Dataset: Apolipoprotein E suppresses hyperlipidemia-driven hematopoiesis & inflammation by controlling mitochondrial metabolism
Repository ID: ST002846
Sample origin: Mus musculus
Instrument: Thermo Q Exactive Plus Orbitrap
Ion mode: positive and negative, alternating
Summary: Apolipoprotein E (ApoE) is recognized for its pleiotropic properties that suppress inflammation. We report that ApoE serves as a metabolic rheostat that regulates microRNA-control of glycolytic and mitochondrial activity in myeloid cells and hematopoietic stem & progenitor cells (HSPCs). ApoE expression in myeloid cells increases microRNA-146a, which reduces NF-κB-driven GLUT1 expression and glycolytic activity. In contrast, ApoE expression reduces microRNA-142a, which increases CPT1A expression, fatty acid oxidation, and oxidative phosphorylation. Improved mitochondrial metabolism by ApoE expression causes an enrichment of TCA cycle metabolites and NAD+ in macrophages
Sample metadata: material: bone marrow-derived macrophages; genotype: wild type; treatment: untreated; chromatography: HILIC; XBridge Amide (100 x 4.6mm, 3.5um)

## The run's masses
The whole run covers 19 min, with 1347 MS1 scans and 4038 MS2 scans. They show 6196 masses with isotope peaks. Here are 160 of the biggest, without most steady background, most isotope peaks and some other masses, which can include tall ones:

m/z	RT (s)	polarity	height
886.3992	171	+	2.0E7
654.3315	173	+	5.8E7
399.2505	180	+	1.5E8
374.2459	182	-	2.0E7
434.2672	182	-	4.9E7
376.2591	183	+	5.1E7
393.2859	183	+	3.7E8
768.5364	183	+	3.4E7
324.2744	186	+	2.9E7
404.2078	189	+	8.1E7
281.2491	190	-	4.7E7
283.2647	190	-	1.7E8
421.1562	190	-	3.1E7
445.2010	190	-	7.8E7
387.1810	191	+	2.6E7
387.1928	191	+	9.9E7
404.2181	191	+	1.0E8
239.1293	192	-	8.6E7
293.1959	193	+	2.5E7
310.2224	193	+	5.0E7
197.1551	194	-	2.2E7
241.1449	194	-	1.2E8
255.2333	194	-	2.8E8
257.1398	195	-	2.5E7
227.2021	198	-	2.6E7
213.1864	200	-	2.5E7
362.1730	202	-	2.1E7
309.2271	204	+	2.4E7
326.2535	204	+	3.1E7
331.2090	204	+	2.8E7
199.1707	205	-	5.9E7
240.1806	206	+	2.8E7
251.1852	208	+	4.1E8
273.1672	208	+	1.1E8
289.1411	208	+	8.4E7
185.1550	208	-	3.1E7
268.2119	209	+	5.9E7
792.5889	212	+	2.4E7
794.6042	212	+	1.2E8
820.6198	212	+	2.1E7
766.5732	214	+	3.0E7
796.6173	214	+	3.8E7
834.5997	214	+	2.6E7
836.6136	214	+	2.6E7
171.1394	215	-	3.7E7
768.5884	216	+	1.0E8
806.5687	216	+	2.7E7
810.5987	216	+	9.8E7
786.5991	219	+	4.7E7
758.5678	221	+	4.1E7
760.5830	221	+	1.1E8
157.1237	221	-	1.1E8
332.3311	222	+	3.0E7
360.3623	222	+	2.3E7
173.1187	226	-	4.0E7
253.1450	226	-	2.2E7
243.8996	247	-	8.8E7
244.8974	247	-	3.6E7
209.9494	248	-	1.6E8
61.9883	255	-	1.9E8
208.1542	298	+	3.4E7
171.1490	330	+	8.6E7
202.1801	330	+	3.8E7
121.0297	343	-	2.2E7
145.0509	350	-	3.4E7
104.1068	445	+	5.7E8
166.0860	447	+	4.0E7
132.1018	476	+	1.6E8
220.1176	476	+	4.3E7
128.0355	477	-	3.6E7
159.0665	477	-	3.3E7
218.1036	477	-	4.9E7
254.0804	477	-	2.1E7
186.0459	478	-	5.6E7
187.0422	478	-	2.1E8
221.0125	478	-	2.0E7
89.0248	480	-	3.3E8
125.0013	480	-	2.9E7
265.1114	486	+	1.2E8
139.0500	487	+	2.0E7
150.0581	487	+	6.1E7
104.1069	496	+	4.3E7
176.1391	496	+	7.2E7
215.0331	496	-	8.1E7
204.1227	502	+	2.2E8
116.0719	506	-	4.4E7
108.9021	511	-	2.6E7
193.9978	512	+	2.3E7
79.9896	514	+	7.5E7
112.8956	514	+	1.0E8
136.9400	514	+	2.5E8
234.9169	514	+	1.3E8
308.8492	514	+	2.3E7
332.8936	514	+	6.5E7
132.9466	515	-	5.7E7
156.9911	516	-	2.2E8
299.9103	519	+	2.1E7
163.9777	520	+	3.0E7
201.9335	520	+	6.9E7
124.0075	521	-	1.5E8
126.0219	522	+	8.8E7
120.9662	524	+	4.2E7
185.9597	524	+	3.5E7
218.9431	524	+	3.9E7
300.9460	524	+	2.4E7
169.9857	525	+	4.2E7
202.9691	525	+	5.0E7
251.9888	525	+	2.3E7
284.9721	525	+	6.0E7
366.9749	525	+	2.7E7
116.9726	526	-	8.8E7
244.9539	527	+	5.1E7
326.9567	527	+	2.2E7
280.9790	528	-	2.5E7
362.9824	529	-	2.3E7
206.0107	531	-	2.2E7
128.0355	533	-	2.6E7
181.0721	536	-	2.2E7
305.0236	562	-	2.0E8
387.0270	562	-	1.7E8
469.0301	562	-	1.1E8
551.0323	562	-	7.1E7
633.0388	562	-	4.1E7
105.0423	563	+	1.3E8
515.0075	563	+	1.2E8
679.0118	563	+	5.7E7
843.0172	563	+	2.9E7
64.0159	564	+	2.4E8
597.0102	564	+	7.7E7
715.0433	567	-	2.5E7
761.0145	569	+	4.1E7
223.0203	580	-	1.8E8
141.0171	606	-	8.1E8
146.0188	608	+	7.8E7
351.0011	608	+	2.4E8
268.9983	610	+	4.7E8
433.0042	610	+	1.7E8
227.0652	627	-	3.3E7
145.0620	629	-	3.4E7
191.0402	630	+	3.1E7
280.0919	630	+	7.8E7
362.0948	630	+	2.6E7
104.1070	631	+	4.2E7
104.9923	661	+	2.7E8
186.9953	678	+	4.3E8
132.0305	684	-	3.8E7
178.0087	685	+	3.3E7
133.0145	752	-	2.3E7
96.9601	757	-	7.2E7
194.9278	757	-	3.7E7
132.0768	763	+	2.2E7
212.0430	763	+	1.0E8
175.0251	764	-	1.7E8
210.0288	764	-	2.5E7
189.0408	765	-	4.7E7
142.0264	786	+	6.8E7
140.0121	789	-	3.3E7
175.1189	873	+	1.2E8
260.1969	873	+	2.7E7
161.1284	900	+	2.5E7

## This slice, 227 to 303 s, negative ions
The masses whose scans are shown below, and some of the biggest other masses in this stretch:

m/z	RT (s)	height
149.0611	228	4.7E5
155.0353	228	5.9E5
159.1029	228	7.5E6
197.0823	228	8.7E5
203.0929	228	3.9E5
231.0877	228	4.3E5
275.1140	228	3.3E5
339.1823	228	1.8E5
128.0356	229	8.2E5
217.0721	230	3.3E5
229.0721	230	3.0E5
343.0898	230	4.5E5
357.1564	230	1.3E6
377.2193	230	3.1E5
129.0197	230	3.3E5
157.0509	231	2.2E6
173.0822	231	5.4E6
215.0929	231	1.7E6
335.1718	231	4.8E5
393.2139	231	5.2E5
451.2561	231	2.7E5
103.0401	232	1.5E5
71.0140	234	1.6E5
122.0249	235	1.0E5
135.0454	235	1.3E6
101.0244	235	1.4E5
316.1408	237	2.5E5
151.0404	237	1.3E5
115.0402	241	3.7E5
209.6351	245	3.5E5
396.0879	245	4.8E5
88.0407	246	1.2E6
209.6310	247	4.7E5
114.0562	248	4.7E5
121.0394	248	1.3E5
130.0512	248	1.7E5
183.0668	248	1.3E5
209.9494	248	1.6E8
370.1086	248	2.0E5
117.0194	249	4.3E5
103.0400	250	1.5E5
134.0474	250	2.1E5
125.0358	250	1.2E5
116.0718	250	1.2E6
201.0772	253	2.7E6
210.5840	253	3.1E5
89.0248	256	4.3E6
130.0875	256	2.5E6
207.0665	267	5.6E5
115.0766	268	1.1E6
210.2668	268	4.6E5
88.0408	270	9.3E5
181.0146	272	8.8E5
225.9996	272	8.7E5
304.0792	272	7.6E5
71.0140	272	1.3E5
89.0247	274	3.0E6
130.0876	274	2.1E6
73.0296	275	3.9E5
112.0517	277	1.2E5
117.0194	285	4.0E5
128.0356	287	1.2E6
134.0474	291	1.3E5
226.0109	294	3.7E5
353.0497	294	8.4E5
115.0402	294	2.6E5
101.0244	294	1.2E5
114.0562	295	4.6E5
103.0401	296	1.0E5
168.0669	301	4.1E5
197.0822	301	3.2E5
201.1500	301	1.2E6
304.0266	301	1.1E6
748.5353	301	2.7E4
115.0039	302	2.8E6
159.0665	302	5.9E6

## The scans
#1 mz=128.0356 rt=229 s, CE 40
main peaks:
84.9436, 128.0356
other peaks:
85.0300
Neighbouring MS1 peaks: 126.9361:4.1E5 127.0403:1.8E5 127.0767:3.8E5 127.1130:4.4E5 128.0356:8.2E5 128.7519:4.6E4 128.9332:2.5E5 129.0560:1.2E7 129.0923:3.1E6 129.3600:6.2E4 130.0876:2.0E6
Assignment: Ion formula probably C5H6NO3-.

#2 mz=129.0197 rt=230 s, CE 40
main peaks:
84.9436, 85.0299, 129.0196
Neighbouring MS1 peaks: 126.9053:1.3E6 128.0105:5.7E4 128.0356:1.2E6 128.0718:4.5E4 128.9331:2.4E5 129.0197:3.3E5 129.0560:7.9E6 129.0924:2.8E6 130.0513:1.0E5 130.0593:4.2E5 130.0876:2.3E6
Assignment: Ion formula C5H5O4-; adduct and structure open. This scan alone may not settle the call. The spectrum may be mixed.

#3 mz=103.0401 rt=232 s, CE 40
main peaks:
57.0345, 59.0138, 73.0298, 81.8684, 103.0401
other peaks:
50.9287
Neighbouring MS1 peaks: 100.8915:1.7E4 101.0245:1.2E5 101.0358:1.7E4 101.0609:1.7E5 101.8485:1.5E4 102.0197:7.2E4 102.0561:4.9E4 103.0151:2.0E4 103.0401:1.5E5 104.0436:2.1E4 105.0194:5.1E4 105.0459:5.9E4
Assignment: Ion formula C4H7O3-; adduct and structure open. Confidence 1.00.
Peak assignments: 57.0345 C3H5O- loss of CH2O2 | 59.0138 C2H3O2- loss of C2H4O | 73.0298 C3H5O2- loss of CH2O | 103.0401 C4H7O3- (precursor)

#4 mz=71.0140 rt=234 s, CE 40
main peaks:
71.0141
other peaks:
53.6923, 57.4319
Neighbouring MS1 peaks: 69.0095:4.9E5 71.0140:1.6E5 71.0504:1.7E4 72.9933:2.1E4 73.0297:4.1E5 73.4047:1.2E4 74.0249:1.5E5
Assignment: Ion formula C3H3O2-; adduct and structure open. This scan alone may not settle the call.

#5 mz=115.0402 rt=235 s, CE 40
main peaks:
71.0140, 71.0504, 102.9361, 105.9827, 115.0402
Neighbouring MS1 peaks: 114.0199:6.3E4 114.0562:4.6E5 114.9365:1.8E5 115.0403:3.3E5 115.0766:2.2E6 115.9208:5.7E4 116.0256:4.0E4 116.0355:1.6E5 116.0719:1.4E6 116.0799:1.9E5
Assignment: Likely formula C5H8O3 ([M-H]-, ion C5H7O3-). Confidence 0.90.
Ranked candidates for C5H8O3 [M-H]-: 2,3-dimethyloxirane-2-carboxylic acid, CC1OC1(C)C(=O)O (9%) | 2-Oxopentanoic acid, CCCC(=O)C(=O)O (7%) | 2-(3-methyloxiran-2-yl)acetic acid, CC1OC1CC(=O)O (in silico) (6%) | 5-hydroxypent-4-enoic acid, O=C(O)CCC=CO (in silico) (3%) | something else (75%)
Peak assignments: 71.0140 C3H3O2- loss of C2H4O | 71.0504 C4H7O- loss of CO2 | 115.0402 C5H7O3- (precursor)

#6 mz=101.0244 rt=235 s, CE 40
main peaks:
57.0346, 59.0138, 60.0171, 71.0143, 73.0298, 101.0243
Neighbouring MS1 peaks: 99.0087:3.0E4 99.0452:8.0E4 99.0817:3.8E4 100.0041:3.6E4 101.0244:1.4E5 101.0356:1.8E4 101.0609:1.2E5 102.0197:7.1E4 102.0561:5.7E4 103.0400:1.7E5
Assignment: Ion formula C4H5O3-; adduct and structure open. Confidence 1.00.
Peak assignments: 57.0346 C3H5O- loss of CO2 | 59.0138 C2H3O2- loss of C2H2O | 71.0143 C3H3O2- loss of CH2O | 73.0298 C3H5O2- loss of CO | 101.0243 C4H5O3- (precursor)

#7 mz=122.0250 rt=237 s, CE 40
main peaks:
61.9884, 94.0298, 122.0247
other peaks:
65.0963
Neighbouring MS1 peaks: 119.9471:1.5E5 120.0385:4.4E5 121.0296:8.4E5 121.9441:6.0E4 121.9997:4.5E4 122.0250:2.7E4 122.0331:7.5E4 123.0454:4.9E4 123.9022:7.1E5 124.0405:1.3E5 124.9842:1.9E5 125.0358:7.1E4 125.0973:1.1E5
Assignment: Ion formula probably C6H4NO2-. This scan alone may not settle the call. The spectrum may be mixed.

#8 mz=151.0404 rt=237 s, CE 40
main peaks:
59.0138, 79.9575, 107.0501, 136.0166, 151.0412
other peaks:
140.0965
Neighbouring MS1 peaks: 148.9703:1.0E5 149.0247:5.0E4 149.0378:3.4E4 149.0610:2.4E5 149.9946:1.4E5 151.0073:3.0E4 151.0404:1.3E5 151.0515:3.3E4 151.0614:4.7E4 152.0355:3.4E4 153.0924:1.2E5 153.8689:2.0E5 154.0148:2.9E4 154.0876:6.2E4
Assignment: Likely formula C8H8O3 ([M-H]-, ion C8H7O3-). Confidence 0.98.
Ranked candidates for C8H8O3 [M-H]-: COC1=CC(=CO)C=CC1=O (21%) | Ortho-Vanillin, COc1cccc(C=O)c1O (7%) | 3-Methoxytropolone, COc1ccccc(O)c1=O (4%) | 2-Hydroxy-5-methoxybenzaldehyde, COc1ccc(O)c(C=O)c1 (4%) | something else (64%)
Peak assignments: 59.0138 C2H3O2- loss of C6H4O | 107.0501 C7H7O- loss of CO2 | 136.0166 C7H4O3-• | 151.0412 C8H7O3- (precursor)

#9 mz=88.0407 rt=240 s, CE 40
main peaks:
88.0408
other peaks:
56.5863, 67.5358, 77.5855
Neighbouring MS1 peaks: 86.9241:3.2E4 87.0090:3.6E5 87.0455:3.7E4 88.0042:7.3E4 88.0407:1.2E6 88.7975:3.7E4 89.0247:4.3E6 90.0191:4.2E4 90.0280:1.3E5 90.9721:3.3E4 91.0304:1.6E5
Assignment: Ion formula C3H6NO2-; adduct and structure open. This scan alone may not settle the call.

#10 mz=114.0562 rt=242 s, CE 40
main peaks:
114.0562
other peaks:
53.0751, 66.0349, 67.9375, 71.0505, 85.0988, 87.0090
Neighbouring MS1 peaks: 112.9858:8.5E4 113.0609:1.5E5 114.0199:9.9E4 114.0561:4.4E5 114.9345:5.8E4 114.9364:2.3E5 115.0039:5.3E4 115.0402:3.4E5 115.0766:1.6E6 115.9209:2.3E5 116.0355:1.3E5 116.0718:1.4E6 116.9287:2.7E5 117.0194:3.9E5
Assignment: Ion formula probably C5H8NO2-.

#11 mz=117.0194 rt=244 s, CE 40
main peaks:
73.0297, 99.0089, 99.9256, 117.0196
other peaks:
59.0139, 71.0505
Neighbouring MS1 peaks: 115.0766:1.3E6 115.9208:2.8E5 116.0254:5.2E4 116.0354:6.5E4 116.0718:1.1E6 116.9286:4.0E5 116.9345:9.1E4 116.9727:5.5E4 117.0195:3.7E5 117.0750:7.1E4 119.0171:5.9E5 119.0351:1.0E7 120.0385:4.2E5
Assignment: Ion formula C4H5O4-; adduct and structure open. Confidence 1.00.
Peak assignments: 59.0139 C2H3O2- loss of C2H2O2 | 73.0297 C3H5O2- loss of CO2 | 99.0089 C4H3O3- loss of H2O | 117.0196 C4H5O4- (precursor)

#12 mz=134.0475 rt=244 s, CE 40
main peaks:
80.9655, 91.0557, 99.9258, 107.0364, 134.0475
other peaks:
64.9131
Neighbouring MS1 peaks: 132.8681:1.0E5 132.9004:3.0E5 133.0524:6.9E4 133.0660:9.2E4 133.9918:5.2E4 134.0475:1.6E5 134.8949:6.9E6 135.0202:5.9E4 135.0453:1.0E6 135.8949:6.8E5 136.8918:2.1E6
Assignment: Ion formula probably C5H4N5-.

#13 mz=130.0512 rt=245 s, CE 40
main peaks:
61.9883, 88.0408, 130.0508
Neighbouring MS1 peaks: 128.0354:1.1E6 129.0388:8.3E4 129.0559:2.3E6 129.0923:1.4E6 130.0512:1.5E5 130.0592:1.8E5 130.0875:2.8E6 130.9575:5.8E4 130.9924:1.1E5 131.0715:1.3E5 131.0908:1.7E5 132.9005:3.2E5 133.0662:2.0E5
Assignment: Ion formula C5H8NO3-; adduct and structure open. Confidence 0.98. Likely class: Carboxylic acids and derivatives.
Peak assignments: 88.0408 C3H6NO2- loss of C2H2O | 130.0508 C5H8NO3- (precursor)

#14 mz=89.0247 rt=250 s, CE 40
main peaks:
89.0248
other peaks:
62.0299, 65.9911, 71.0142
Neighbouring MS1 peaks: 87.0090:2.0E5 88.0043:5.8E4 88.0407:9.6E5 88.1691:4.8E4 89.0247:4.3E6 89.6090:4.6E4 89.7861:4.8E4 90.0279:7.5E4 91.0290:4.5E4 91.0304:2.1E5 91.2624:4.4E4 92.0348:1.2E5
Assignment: Likely formula C3H6O3 ([M-H]-, ion C3H5O3-).

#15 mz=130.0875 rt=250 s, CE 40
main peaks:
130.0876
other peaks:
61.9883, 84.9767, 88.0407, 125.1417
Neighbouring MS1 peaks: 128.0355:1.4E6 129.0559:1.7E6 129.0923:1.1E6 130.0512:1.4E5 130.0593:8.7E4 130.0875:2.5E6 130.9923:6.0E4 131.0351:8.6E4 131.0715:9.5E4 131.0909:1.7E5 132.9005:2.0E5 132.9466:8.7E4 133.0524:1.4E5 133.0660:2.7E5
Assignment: Ion formula C6H12NO2-; adduct and structure open.

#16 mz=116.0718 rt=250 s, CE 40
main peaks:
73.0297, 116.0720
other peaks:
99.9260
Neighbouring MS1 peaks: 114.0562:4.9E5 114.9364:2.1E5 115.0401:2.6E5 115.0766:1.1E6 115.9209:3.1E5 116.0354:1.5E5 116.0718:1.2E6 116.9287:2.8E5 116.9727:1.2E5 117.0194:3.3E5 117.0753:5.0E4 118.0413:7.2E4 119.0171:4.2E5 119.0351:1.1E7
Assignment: Ion formula probably C5H10NO2-. Confidence 0.89.
Peak assignments: 73.0297 C3H5O2- loss of C2H5N | 116.0720 C5H10NO2- (precursor)

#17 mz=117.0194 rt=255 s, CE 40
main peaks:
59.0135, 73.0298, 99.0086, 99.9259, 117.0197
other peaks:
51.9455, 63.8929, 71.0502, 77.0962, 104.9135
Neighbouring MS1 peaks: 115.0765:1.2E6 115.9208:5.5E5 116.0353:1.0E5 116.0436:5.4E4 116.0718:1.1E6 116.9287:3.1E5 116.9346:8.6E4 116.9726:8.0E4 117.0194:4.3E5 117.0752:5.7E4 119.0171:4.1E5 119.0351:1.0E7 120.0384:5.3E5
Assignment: Ion formula C4H5O4-; adduct and structure open. Confidence 1.00.
Peak assignments: 59.0135 C2H3O2- loss of C2H2O2 | 73.0298 C3H5O2- loss of CO2 | 99.0086 C4H3O3- loss of H2O | 117.0197 C4H5O4- (precursor)

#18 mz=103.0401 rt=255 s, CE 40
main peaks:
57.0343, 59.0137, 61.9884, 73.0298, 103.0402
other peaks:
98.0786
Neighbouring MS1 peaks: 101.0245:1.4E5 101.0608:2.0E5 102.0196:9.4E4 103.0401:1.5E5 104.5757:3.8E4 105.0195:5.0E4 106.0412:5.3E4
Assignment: Ion formula C4H7O3-; adduct and structure open. Some main peaks are unassigned, so the spectrum may be mixed.

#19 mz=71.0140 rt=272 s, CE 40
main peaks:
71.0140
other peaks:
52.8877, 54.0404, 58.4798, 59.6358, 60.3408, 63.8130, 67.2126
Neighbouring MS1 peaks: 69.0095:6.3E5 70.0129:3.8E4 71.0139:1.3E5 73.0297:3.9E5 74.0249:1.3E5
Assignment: Ion formula C3H3O2-; adduct and structure open. This scan alone may not settle the call.

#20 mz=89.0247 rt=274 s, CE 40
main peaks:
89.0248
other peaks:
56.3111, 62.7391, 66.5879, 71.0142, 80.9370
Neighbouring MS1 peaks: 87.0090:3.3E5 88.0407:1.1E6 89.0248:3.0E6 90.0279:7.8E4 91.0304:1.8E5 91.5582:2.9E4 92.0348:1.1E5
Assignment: Ion formula C3H5O3-; adduct and structure open. This scan alone may not settle the call.

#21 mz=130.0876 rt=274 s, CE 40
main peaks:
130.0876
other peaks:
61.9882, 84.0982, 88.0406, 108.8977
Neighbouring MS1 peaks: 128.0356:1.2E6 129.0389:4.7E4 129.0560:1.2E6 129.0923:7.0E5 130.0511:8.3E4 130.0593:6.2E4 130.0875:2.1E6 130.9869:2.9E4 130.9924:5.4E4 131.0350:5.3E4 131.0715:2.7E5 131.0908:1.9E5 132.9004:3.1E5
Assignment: Ion formula C6H12NO2-; adduct and structure open.

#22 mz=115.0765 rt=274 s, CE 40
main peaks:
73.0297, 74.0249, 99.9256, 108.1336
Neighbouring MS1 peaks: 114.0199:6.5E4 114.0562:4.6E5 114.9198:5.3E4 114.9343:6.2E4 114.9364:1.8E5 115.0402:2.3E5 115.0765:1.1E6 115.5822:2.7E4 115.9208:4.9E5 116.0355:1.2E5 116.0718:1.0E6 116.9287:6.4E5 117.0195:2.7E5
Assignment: Likely formula C6H12O2 ([M-H]-, ion C6H11O2-). Some main peaks are unassigned, so the spectrum may be mixed.

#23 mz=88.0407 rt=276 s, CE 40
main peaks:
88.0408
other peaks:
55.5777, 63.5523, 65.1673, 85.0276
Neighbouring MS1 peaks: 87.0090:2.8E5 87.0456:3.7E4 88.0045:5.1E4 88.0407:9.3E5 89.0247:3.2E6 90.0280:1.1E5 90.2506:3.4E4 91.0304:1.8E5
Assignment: Ion formula probably C3H6NO2-. This scan alone may not settle the call.

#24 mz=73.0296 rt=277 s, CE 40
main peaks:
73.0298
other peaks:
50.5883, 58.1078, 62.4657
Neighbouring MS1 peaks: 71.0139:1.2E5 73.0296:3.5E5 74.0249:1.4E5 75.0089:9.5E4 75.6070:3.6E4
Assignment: Ion formula C3H5O2-; adduct and structure open. This scan alone may not settle the call.

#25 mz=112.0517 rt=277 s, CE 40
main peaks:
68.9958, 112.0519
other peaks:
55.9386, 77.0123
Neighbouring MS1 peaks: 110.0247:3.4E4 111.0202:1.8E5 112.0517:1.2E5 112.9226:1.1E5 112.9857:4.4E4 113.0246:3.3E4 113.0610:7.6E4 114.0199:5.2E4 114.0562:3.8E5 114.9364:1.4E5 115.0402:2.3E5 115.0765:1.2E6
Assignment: Ion formula C4H6N3O-; adduct and structure open.

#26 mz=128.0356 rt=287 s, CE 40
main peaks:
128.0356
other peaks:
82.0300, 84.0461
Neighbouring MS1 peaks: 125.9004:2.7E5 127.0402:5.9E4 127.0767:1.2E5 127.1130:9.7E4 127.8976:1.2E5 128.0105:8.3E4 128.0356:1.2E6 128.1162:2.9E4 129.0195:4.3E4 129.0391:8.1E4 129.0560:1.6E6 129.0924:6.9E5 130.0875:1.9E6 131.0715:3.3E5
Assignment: Ion formula C5H6NO3-; adduct and structure open. Confidence 1.00.
Peak assignments: 82.0300 C4H4NO- loss of CH2O2 | 84.0461 C4H6NO- loss of CO2 | 128.0356 C5H6NO3- (precursor)

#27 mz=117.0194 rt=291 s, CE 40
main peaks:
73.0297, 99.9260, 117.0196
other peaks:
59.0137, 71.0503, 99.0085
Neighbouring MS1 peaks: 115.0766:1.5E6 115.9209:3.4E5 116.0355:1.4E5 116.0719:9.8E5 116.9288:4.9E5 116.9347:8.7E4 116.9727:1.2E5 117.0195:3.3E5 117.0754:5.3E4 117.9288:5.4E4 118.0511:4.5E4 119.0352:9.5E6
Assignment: Ion formula C4H5O4-; adduct and structure open. Confidence 1.00.
Peak assignments: 59.0137 C2H3O2- loss of C2H2O2 | 73.0297 C3H5O2- loss of CO2 | 99.0085 C4H3O3- loss of H2O | 117.0196 C4H5O4- (precursor)

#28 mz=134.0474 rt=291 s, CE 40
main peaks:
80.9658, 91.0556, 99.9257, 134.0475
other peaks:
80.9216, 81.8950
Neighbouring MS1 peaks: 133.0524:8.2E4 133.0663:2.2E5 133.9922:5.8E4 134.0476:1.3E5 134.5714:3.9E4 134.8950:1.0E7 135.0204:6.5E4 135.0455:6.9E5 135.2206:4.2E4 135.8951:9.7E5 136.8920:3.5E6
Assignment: Ion formula probably C5H4N5-. Some main peaks are unassigned, so the spectrum may be mixed.

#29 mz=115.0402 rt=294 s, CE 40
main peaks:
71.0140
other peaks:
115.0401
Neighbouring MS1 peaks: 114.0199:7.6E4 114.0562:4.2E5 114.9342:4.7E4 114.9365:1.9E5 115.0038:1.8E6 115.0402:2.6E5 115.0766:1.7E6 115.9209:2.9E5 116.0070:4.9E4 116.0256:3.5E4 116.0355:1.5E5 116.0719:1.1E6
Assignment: Likely formula C5H8O3 ([M-H]-, ion C5H7O3-). Confidence 0.96.
Ranked candidates for C5H8O3 [M-H]-: 2-Oxopentanoic acid, CCCC(=O)C(=O)O (34%) | Hydroxyethyl acrylate, C=CC(=O)OCCO (9%) | 4-hydroxy-3-methylbut-2-enoic acid, CC(=CC(=O)O)CO (6%) | something else (51%)
Peak assignments: 71.0140 C3H3O2- loss of C2H4O | 115.0401 C5H7O3- (precursor)

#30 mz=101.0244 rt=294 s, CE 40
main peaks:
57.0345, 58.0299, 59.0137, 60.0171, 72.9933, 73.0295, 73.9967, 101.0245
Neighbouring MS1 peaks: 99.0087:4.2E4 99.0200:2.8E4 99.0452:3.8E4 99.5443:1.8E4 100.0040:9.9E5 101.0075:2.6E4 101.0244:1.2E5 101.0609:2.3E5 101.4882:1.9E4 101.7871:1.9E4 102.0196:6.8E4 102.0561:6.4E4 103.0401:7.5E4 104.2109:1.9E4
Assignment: Ion formula C4H5O3-; adduct and structure open. Confidence 0.97.
Peak assignments: 57.0345 C3H5O- loss of CO2 | 59.0137 C2H3O2- loss of C2H2O | 72.9933 C2HO3- loss of C2H4 | 73.0295 C3H5O2- loss of CO | 101.0245 C4H5O3- (precursor)

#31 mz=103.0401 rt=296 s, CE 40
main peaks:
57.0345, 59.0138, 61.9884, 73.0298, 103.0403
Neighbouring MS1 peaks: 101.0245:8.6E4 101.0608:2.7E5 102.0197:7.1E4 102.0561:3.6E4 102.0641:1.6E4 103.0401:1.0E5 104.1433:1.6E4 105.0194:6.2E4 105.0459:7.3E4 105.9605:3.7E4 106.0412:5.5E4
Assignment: Ion formula C4H7O3-; adduct and structure open. Confidence 1.00.
Peak assignments: 57.0345 C3H5O- loss of CH2O2 | 59.0138 C2H3O2- loss of C2H4O | 73.0298 C3H5O2- loss of CH2O | 103.0403 C4H7O3- (precursor)

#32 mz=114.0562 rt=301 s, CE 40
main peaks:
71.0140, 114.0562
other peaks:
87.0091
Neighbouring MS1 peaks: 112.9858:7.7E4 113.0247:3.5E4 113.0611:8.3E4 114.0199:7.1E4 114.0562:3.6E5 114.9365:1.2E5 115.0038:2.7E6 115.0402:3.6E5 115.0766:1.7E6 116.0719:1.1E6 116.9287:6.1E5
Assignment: Likely formula C5H9NO2 ([M-H]-, ion C5H8NO2-). Confidence 0.99.
Ranked candidates for C5H9NO2 [M-H]-: 3-aminocyclobutane-1-carboxylic acid, NC1CC(C(=O)O)C1 (12%) | 4-methylazetidine-2-carboxylic acid, CC1CC(C(=O)O)N1 (5%) | 1-methylazetidine-2-carboxylic acid, CN1CCC1C(=O)O (4%) | 2-aminocyclobutane-1-carboxylic acid, NC1CCC1C(=O)O (4%) | something else (75%)
Peak assignments: 71.0140 C3H3O2- loss of C2H5N | 114.0562 C5H8NO2- (precursor)

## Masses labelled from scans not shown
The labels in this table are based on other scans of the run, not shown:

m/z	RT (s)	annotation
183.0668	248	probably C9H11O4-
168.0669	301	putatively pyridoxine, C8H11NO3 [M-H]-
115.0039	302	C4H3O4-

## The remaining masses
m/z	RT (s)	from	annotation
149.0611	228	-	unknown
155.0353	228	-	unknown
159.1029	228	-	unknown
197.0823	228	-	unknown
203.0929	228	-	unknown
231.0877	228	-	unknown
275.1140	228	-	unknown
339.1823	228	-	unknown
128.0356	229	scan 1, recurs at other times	tentatively C5H6NO3- (perhaps background, or a peak's tail)
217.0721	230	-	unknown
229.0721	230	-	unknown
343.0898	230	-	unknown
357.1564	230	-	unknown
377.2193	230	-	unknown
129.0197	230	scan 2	probably C5H5O4- (the spectrum may be mixed)
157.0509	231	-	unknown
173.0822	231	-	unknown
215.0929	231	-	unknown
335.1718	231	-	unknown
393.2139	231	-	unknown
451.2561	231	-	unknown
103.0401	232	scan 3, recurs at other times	C4H7O3- (perhaps background, or a peak's tail)
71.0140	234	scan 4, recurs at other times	probably C3H3O2- (perhaps background, or a peak's tail)
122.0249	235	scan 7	tentatively C6H4NO2- (the spectrum may be mixed)
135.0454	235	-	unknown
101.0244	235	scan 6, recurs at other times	C4H5O3- (perhaps background, or a peak's tail)
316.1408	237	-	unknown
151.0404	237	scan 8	probably C8H8O3 [M-H]-
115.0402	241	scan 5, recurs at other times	probably C5H8O3 [M-H]- (perhaps background, or a peak's tail)
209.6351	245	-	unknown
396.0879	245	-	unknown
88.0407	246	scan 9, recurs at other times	probably C3H6NO2- (perhaps background, or a peak's tail)
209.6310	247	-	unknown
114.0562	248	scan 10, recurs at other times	tentatively C5H8NO2- (perhaps background, or a peak's tail)
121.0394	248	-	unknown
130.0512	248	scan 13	C5H8NO3-
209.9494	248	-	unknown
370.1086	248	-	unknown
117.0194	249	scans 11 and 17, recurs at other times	C4H5O4- (perhaps background, or a peak's tail)
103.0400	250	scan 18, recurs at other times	probably C4H7O3- (the spectrum may be mixed) (perhaps background, or a peak's tail)
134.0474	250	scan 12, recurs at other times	tentatively C5H4N5- (perhaps background, or a peak's tail)
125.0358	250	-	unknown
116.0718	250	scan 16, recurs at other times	tentatively C5H10NO2- (perhaps background, or a peak's tail)
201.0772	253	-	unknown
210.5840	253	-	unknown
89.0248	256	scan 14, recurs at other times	probably C3H6O3 [M-H]- (perhaps background, or a peak's tail)
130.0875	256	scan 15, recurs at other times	probably C6H12NO2- (perhaps background, or a peak's tail)
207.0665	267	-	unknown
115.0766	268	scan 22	probably C6H12O2 [M-H]- (the spectrum may be mixed)
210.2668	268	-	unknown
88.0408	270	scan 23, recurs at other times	tentatively C3H6NO2- (perhaps background, or a peak's tail)
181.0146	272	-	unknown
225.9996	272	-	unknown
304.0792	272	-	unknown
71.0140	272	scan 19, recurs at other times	probably C3H3O2- (perhaps background, or a peak's tail)
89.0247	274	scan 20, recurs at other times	probably C3H5O3- (perhaps background, or a peak's tail)
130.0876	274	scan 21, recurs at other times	probably C6H12NO2- (perhaps background, or a peak's tail)
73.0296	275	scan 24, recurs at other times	probably C3H5O2- (perhaps background, or a peak's tail)
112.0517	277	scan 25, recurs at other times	probably C4H6N3O- (perhaps background, or a peak's tail)
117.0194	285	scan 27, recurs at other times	C4H5O4- (perhaps background, or a peak's tail)
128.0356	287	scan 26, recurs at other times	C5H6NO3- (perhaps background, or a peak's tail)
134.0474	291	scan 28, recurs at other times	tentatively C5H4N5- (the spectrum may be mixed) (perhaps background, or a peak's tail)
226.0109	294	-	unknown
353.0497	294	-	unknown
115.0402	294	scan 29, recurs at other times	probably C5H8O3 [M-H]- (perhaps background, or a peak's tail)
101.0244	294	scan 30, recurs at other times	C4H5O3- (perhaps background, or a peak's tail)
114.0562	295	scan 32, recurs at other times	probably C5H9NO2 [M-H]- (perhaps background, or a peak's tail)
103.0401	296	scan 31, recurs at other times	C4H7O3- (perhaps background, or a peak's tail)
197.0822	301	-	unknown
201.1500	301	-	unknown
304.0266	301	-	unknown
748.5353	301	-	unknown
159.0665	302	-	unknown